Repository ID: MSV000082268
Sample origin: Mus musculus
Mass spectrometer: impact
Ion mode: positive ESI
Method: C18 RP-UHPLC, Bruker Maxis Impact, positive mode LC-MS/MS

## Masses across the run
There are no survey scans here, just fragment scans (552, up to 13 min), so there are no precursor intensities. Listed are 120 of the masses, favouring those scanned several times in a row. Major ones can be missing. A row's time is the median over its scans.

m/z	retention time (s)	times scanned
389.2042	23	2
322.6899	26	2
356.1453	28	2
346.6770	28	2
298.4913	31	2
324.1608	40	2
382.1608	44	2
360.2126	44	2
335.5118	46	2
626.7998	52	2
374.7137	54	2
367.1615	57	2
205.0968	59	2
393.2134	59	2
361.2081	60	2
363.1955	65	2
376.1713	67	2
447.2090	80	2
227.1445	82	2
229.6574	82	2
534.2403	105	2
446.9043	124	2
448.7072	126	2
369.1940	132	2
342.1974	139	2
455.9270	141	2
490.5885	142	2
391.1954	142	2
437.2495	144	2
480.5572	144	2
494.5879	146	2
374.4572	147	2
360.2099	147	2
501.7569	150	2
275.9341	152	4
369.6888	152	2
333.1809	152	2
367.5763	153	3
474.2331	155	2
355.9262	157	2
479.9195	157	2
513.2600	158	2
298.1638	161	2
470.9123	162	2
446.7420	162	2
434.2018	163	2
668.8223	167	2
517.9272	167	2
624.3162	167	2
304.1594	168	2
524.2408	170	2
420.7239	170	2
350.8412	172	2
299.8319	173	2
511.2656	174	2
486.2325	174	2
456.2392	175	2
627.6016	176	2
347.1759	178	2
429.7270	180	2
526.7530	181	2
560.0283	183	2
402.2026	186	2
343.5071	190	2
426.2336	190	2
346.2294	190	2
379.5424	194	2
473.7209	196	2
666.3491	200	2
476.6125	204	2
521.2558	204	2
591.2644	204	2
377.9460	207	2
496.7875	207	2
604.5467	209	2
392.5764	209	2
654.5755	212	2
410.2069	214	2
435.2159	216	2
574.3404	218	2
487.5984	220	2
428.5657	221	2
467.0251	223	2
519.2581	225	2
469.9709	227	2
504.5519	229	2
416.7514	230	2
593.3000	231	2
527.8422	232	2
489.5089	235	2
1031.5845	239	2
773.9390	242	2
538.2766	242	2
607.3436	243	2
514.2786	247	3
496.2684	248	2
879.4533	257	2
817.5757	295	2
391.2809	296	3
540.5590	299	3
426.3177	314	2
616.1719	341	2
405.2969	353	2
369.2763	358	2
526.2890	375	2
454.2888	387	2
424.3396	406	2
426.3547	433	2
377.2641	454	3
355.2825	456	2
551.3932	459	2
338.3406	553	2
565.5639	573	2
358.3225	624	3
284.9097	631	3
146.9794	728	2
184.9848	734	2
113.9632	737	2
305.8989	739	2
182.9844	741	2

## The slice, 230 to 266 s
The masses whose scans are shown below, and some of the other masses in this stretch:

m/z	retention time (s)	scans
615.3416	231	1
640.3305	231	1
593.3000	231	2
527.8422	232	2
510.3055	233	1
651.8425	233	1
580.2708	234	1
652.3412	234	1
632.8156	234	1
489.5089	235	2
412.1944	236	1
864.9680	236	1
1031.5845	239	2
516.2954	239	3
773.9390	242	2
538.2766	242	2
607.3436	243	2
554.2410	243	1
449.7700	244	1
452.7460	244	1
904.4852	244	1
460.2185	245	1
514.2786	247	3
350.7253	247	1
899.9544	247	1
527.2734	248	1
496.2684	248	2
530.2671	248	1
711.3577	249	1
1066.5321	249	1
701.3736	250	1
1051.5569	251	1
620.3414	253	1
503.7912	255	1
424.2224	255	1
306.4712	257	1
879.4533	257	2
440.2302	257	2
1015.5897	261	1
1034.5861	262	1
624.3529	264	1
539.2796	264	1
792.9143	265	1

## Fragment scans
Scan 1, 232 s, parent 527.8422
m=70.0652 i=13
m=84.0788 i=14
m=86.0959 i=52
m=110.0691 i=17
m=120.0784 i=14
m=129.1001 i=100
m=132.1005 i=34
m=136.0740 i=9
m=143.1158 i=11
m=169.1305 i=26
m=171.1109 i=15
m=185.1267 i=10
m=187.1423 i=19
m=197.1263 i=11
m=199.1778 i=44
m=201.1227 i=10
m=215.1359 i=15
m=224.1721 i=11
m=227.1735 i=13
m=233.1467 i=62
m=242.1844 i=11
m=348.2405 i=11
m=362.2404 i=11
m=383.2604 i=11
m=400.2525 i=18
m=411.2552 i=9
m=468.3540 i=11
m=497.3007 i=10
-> Small ions: 86.0959 C5H12N+, 84.0788 C5H10N+, 70.0652 C4H8N+. Possible markers: 86.0959 (leucine or isoleucine immonium).

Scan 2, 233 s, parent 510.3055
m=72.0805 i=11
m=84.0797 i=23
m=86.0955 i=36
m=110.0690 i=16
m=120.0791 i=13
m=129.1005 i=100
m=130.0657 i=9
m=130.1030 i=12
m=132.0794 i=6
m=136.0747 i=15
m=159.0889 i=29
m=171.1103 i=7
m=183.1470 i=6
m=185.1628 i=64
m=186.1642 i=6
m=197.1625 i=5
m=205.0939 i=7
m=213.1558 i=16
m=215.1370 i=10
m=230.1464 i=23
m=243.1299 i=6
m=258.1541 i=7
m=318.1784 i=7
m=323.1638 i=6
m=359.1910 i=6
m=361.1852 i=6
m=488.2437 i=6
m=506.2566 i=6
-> Small ions: 132.0794 C9H10N+, 86.0955 C5H12N+, 84.0797 C5H10N+, 72.0805 C4H10N+. Possible markers: 86.0955 (leucine or isoleucine immonium), 84.0797 (lysine or pipecolate immonium).

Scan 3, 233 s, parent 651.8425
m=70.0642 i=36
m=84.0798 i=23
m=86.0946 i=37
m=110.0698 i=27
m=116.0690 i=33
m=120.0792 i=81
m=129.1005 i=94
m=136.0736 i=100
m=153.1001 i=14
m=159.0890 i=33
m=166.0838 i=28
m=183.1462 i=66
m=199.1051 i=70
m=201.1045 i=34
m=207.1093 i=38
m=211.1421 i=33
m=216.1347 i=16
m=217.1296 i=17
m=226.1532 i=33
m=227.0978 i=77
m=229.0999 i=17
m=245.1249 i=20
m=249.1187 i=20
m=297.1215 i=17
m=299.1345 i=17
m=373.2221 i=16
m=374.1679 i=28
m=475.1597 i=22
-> Small ions: 116.0690 C5H10NO2+, 86.0946 C5H12N+, 84.0798 C5H10N+, 70.0642 C4H8N+. Possible markers: 86.0946 (leucine or isoleucine immonium), 84.0798 (lysine or pipecolate immonium), 70.0642 (proline immonium).

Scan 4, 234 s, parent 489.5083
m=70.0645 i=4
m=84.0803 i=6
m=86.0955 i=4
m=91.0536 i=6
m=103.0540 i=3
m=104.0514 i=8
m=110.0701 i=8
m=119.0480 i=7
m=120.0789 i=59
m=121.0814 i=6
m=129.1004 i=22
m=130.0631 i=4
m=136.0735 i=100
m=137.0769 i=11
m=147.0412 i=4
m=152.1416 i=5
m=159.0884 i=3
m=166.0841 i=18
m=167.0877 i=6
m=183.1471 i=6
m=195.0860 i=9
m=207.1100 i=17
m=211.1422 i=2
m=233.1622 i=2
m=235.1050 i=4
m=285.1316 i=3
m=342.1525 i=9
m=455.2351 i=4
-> Small ions: 152.1416 C10H18N+, 91.0536 C7H7+, 84.0803 C5H10N+.

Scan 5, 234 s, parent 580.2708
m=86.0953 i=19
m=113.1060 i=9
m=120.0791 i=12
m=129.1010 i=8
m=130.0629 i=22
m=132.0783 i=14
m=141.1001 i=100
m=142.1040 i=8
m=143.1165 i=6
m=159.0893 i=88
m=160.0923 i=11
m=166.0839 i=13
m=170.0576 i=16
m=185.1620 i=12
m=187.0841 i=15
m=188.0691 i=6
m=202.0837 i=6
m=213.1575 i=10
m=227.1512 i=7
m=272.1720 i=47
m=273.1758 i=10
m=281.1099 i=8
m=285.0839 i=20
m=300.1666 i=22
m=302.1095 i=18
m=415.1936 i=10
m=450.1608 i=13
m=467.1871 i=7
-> C30H38N5O7+; most likely C30H37N5O7 as [M+H]+. No structure assigned. Class: Polypeptides.
Peak assignments: 86.0953 C5H12N+ | 113.1060 C6H13N2+ | 130.0629 C9H8N+ | 132.0783 C9H10N+ | 141.1001 C7H13N2O+ | 143.1165 C7H15N2O+ | 159.0893 C10H11N2+ | 166.0839 C9H12NO2+ | 170.0576 C11H8NO+ | 187.0841 C11H11N2O+ | 188.0691 C11H10NO2+ | 202.0837 C12H12NO2+ | 213.1575 C11H21N2O2+ | 227.1512 C15H19N2+ | 272.1720 C16H22N3O+ | 281.1099 C13H17N2O5+ | 285.0839 C15H13N2O4+ | 300.1666 C17H22N3O2+ | 302.1095 C15H16N3O4+ | 415.1936 C21H27N4O5+ (loss of C9H11NO2) | 450.1608 C24H24N3O6+ (loss of C6H14N2O) | 467.1871 C24H27N4O6+ (loss of C6H11NO)
Chance of each structure for C30H37N5O7 [M+H]+: 0.14 CC(C)CC(N)C(=O)NC(Cc1c[nH]c2ccccc12)C(=O)NC(CC(=O)O)C(=O)NC(Cc1ccccc1)C(=O)O (in silico) | 0.04 CCC(C)C(N)C(=O)NC(Cc1c[nH]c2ccccc12)C(=O)NC(CC(=O)O)C(=O)NC(Cc1ccccc1)C(=O)O (in silico) | 0.82 none of these

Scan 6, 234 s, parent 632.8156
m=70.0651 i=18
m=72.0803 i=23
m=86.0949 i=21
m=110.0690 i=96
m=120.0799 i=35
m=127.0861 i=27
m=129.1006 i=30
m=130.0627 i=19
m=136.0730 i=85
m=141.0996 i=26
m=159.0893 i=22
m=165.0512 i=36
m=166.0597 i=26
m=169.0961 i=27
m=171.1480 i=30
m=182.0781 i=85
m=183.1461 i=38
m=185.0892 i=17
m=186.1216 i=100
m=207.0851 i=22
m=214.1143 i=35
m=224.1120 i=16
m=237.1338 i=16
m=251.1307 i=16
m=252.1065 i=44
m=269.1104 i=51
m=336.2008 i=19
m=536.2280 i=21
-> Small ions: 127.0861 C6H11N2O+, 86.0949 C5H12N+, 72.0803 C4H10N+, 70.0651 C4H8N+. Possible markers: 86.0949 (leucine or isoleucine immonium), 70.0651 (proline immonium).

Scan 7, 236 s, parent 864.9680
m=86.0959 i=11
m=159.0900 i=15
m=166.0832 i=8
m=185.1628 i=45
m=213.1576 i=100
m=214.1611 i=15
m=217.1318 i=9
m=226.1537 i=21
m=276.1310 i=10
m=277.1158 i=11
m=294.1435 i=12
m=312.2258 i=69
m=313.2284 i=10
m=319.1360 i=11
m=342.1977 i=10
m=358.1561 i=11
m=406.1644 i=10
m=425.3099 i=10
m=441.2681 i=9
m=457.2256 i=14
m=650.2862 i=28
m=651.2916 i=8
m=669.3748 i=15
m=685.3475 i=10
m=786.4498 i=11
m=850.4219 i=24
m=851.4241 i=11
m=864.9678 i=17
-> Small ions: 159.0900 C10H11N2+, 86.0959 C5H12N+. Possible markers: 159.0900 (tryptophan immonium).

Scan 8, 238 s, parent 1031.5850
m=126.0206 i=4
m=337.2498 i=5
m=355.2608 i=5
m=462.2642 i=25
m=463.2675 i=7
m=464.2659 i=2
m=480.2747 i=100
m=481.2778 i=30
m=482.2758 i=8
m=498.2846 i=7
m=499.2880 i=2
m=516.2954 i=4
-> Composition C52H91N2O14S2+; not identified further. Class: Steroids and steroid derivatives.
Peak assignments: 482.2758 C22H44NO8S+

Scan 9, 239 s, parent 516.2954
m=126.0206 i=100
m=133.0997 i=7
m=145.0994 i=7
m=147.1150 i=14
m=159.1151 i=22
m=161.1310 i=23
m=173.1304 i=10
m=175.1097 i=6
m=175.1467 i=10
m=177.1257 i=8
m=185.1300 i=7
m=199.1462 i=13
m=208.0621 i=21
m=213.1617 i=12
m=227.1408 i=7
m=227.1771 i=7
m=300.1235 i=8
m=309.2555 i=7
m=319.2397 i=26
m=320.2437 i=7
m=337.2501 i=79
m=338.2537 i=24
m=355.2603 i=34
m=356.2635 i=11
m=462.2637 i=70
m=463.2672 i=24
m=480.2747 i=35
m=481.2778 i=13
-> Putatively taurohyocholic acid (C26H45NO7S, [M+H]+): CC(CCC(=O)NCCS(=O)(=O)O)C1CCC2C3C(O)C(O)C4CC(O)CCC4(C)C3CCC12C. Belongs to Lipids and lipid-like molecules > Steroids and steroid derivatives.
Peak assignments: 126.0206 C2H8NO3S+ | 133.0997 C10H13+ | 145.0994 C11H13+ | 147.1150 C11H15+ | 159.1151 C12H15+ | 161.1310 C12H17+ | 173.1304 C13H17+ | 175.1097 C12H15O+ | 175.1467 C13H19+ | 177.1257 C12H17O+ | 185.1300 C14H17+ | 199.1462 C15H19+ | 208.0621 C7H14NO4S+ from *C(C)CCC(=O)NCCS(=O)(=O)O | 213.1617 C16H21+ | 227.1408 C16H19O+ | 227.1771 C17H23+ | 300.1235 C14H22NO4S+ | 309.2555 C23H33+ | 319.2397 C24H31+ | 337.2501 C24H33O+ | 355.2603 C24H35O2+ | 462.2637 C26H40NO4S+ (loss of 3 H2O) | 480.2747 C26H42NO5S+ (loss of 2 H2O)

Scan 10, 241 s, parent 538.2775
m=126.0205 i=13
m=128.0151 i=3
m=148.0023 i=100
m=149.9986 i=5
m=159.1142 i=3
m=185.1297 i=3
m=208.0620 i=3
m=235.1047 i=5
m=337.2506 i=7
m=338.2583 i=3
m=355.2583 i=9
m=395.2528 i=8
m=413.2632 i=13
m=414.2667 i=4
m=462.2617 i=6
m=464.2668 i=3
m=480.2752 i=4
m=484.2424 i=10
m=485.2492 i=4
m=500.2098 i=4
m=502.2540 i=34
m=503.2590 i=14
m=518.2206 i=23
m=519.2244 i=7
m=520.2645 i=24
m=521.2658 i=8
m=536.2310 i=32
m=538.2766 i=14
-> Comes out with scan 9, and the two masses fit one molecule, C26H45NO7S, as [M+H]+ there and [M+Na]+ here. The ion is then C26H45NNaO7S+.
Peak assignments: 126.0205 C2H8NO3S+ | 480.2752 C26H42NO5S+ | 520.2645 C26H43NNaO6S+ (loss of H2O) | 538.2766 C26H45NNaO7S+ (precursor)

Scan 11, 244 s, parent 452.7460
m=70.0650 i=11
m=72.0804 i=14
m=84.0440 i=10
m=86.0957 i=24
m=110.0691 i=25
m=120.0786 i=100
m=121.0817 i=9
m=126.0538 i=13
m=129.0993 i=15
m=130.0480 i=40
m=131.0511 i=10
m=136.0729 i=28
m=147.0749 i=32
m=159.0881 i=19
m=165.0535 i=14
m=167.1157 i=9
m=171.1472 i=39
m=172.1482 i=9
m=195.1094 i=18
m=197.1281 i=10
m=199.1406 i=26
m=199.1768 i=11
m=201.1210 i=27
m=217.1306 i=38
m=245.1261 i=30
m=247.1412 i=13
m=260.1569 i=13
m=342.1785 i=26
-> Small ions: 86.0957 C5H12N+, 84.0440 C4H6NO+, 72.0804 C4H10N+, 70.0650 C4H8N+. Possible markers: 86.0957 (leucine or isoleucine immonium).

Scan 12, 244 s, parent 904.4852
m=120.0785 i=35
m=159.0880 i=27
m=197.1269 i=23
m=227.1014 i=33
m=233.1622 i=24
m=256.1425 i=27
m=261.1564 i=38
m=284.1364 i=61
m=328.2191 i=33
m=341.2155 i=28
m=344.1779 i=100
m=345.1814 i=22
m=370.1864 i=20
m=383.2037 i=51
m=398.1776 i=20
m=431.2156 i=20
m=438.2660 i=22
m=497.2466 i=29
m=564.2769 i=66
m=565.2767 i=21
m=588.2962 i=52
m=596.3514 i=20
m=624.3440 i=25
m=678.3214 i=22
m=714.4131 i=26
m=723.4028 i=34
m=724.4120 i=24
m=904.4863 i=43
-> No annotation.

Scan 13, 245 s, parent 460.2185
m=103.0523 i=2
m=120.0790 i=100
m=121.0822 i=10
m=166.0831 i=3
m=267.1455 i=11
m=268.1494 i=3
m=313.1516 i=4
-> [M+H]+ of C27H29N3O4; a weak lead is NC(Cc1ccccc1)C(=O)NC(Cc1ccccc1)C(=O)NC(Cc1ccccc1)C(=O)O or something close to it.
Peak assignments: 267.1455 C17H19N2O+ (loss of C10H11NO3)

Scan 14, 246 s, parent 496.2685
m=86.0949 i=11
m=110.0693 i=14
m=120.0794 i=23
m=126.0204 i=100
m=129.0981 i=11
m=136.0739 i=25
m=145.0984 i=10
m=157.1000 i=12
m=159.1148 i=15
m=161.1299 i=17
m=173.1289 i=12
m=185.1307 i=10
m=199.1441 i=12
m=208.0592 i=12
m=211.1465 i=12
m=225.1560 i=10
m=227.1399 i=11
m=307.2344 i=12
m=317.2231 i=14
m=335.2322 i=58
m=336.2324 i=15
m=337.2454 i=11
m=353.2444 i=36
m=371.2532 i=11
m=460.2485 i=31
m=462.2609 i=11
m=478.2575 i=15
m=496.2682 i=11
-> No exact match. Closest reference: taurohyocholic acid, CC(CCC(=O)NCCS(=O)(=O)O)C1CCC2C3C(O)C(O)C4CC(O)CCC4(C)C3CCC12C ([M+H-H2O]+ 498.2884), shifted by -2.0157 (-H2). 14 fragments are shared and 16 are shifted. Ion formula C26H42NO6S+. The link is tentative.
Peak assignments: 126.0204 C2H8NO3S+ | 157.1000 C12H13+ | 159.1148 C12H15+ | 161.1299 C12H17+ | 185.1307 C14H17+ | 208.0592 C10H10NO4+ | 211.1465 C16H19+ | 227.1399 C16H19O+ | 317.2231 C24H29+ | 335.2322 C24H31O+ | 353.2444 C24H33O2+ | 460.2485 C26H38NO4S+ (loss of 2 H2O) | 478.2575 C26H40NO5S+ (loss of H2O) | 496.2682 C26H42NO6S+ (precursor)

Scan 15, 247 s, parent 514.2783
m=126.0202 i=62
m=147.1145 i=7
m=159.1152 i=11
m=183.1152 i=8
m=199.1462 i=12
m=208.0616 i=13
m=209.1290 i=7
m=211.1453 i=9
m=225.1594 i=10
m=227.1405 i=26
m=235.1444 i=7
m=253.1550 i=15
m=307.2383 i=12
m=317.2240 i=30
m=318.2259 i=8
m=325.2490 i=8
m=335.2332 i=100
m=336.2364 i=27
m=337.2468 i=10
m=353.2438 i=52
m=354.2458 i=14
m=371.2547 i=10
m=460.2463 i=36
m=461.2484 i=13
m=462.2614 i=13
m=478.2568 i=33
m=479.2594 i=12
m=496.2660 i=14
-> [M+H]+ of C26H43NO7S, probably 7-oxo-taurodeoxycholate, CC(CCC(=O)NCCS(=O)(=O)O)C1CCC2C3C(=O)CC4CC(O)CCC4(C)C3CC(O)C12C.
Peak assignments: 126.0202 C2H8NO3S+ | 147.1145 C11H15+ | 159.1152 C12H15+ | 183.1152 C14H15+ | 199.1462 C15H19+ | 208.0616 C7H14NO4S+ from *C(C)CCC(=O)NCCS(=O)(=O)O | 209.1290 C16H17+ | 211.1453 C16H19+ | 227.1405 C16H19O+ | 235.1444 C18H19+ | 253.1550 C18H21O+ | 307.2383 C23H31+ | 317.2240 C24H29+ | 325.2490 C23H33O+ | 335.2332 C24H31O+ | 353.2438 C24H33O2+ | 371.2547 C24H35O3+ | 460.2463 C26H38NO4S+ (loss of 3 H2O) | 478.2568 C26H40NO5S+ (loss of 2 H2O) | 496.2660 C26H42NO6S+ (loss of H2O)
Chance of each structure for C26H43NO7S [M+H]+: 0.70 7-oxo-taurodeoxycholate, CC(CCC(=O)NCCS(=O)(=O)O)C1CCC2C3C(=O)CC4CC(O)CCC4(C)C3CC(O)C12C | 0.30 none of these

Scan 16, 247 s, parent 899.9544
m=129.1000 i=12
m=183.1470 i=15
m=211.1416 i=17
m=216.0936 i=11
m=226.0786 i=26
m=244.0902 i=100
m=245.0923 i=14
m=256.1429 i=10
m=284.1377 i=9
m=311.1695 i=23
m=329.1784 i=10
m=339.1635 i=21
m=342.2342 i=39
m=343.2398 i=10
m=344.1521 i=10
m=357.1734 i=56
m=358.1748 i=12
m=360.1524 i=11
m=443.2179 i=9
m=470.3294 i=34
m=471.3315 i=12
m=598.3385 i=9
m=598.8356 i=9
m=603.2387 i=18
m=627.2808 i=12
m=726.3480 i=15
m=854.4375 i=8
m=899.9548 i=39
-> Unassigned.

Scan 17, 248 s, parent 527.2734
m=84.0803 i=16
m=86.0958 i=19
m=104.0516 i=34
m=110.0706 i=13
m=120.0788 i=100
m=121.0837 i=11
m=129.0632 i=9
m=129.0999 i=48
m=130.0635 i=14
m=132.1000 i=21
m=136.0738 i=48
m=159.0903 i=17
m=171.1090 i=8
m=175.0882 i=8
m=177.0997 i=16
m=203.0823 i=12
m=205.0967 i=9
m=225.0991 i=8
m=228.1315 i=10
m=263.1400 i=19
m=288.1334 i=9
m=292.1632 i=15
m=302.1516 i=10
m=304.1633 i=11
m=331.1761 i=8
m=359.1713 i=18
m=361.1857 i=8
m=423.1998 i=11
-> Small ions: 130.0635 C9H8N+, 86.0958 C5H12N+, 84.0803 C5H10N+. Possible markers: 86.0958 (leucine or isoleucine immonium), 84.0803 (lysine or pipecolate immonium).

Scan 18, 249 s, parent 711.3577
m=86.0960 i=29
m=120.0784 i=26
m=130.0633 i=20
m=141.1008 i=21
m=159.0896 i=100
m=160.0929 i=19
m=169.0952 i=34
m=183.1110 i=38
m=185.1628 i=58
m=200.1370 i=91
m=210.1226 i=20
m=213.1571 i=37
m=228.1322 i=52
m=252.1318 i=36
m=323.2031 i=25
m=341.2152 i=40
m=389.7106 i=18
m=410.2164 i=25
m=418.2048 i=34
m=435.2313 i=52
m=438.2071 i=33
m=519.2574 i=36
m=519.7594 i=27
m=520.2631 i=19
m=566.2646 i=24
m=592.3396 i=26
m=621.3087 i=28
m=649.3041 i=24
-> Small ions: 86.0960 C5H12N+. Possible markers: 86.0960 (leucine or isoleucine immonium).

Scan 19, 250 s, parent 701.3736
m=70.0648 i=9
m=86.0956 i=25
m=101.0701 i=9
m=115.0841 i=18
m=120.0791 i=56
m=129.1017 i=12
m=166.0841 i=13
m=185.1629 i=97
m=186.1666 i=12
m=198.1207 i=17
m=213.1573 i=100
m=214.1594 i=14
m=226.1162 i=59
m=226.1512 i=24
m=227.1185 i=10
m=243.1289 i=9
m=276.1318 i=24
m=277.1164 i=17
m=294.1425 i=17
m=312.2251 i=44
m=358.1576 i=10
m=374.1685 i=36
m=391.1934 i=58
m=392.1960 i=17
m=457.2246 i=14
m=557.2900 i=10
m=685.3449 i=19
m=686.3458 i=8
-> Small ions: 101.0701 C4H9N2O+, 86.0956 C5H12N+, 70.0648 C4H8N+. Possible markers: 86.0956 (leucine or isoleucine immonium). Tentative formulas, best first: C40H48F3N6O2+, score 0.32; C39H50FN6O5+, score 0.20.

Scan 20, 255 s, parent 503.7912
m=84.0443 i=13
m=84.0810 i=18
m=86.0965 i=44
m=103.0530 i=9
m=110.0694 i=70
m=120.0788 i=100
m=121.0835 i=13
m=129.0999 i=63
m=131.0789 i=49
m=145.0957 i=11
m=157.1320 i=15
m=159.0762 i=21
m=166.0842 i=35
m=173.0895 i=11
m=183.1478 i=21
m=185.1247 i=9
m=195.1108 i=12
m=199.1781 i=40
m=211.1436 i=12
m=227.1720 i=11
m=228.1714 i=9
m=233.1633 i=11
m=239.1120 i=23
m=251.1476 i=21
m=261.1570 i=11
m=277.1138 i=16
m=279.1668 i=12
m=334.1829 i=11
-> Small ions: 103.0530 C8H7+, 86.0965 C5H12N+, 84.0810 C5H10N+, 84.0443 C4H6NO+. Possible markers: 86.0965 (leucine or isoleucine immonium), 84.0810 (lysine or pipecolate immonium).

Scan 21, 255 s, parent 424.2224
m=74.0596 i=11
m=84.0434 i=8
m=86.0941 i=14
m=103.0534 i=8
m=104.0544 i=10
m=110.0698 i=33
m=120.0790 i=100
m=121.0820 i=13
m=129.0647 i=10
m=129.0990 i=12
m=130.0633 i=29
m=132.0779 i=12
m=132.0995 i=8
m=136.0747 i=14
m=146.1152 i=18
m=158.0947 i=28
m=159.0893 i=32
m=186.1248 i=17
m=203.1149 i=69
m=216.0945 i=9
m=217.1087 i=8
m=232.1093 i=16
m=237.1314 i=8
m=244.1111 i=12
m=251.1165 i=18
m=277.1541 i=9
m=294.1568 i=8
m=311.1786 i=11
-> Small ions: 158.0947 C11H12N+, 103.0534 C8H7+, 84.0434 C4H6NO+, 74.0596 C3H8NO+.

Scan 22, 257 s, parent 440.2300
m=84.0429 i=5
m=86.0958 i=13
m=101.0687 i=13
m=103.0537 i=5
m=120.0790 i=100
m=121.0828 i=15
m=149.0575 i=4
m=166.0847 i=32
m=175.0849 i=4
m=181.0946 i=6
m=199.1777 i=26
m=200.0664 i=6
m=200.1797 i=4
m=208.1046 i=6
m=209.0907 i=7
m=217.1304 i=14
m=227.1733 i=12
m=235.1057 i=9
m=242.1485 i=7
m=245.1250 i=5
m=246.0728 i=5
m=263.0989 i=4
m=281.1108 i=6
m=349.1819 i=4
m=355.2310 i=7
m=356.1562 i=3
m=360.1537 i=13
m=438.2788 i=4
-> Small ions: 103.0537 C8H7+, 86.0958 C5H12N+.

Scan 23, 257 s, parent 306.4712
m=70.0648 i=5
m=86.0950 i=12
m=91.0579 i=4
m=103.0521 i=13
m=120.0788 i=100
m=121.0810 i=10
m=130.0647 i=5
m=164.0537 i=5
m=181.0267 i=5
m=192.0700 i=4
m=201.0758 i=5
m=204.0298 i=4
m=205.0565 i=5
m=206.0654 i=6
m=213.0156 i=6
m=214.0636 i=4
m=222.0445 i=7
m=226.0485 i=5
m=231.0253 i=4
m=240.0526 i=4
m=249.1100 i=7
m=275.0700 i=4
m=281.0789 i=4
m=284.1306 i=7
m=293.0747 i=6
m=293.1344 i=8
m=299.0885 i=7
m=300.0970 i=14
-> Small ions: 86.0950 C5H12N+, 70.0648 C4H8N+.

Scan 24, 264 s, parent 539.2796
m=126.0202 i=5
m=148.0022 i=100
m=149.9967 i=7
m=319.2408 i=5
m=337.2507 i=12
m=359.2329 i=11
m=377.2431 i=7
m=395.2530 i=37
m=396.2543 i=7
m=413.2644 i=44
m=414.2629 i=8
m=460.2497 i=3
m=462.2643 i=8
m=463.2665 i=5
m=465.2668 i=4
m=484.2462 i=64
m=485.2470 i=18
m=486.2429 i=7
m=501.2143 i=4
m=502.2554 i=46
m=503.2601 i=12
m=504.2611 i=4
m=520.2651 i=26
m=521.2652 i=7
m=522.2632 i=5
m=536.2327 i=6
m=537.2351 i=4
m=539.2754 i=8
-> [M+Na]+ of C26H45NO7S; a weak lead is Taurocholic acid, CC(CCC(=O)NCCS(=O)(=O)O)C1CCC2C3C(O)CC4CC(O)CCC4(C)C3CC(O)C12C or something close to it. Class: Steroids and steroid derivatives. The selected precursor is its M+1 isotope peak.

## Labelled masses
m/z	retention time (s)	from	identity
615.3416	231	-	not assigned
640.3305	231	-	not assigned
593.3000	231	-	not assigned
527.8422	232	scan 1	not assigned
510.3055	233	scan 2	not assigned
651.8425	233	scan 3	not assigned
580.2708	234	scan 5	probably C30H37N5O7 [M+H]+
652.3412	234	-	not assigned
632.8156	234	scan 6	not assigned
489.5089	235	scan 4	not assigned
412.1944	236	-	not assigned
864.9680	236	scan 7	not assigned
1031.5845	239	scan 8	C52H91N2O14S2+
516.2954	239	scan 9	putatively taurohyocholic acid, C26H45NO7S [M+H]+
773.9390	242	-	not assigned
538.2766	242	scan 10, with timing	probably [M+Na]+ of the molecule that gives 516.2954 (putatively taurohyocholic acid)
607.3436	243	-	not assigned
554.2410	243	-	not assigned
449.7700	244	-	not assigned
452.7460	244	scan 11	not assigned
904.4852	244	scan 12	not assigned
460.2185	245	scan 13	tentatively NC(Cc1ccccc1)C(=O)NC(Cc1ccccc1)C(=O)NC(Cc1ccccc1)C(=O)O or an isomer, C27H29N3O4 [M+H]+
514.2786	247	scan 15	likely 7-oxo-taurodeoxycholate, C26H43NO7S [M+H]+
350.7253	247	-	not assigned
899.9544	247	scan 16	not assigned
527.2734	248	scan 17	not assigned
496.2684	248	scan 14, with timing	probably [M+H-H2O]+ of the molecule that gives 514.2786 (likely 7-oxo-taurodeoxycholate)
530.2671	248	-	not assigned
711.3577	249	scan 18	not assigned
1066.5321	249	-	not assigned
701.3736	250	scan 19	not assigned
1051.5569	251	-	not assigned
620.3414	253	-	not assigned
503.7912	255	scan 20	not assigned
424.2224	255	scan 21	not assigned
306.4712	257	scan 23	not assigned
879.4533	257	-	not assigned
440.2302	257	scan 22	not assigned
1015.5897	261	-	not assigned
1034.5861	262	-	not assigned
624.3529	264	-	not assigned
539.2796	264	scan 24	perhaps an isotope peak of C26H45NNaO7S+
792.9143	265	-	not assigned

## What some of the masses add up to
- At 239 s, 2 masses probably come from one molecule, putatively taurohyocholic acid (C26H45NO7S): 516.2954 [M+H]+ and 538.2766 [M+Na]+.
- At 247 s, 2 masses probably come from one molecule, likely 7-oxo-taurodeoxycholate (C26H43NO7S): 514.2786 [M+H]+ and 496.2684 [M+H-H2O]+.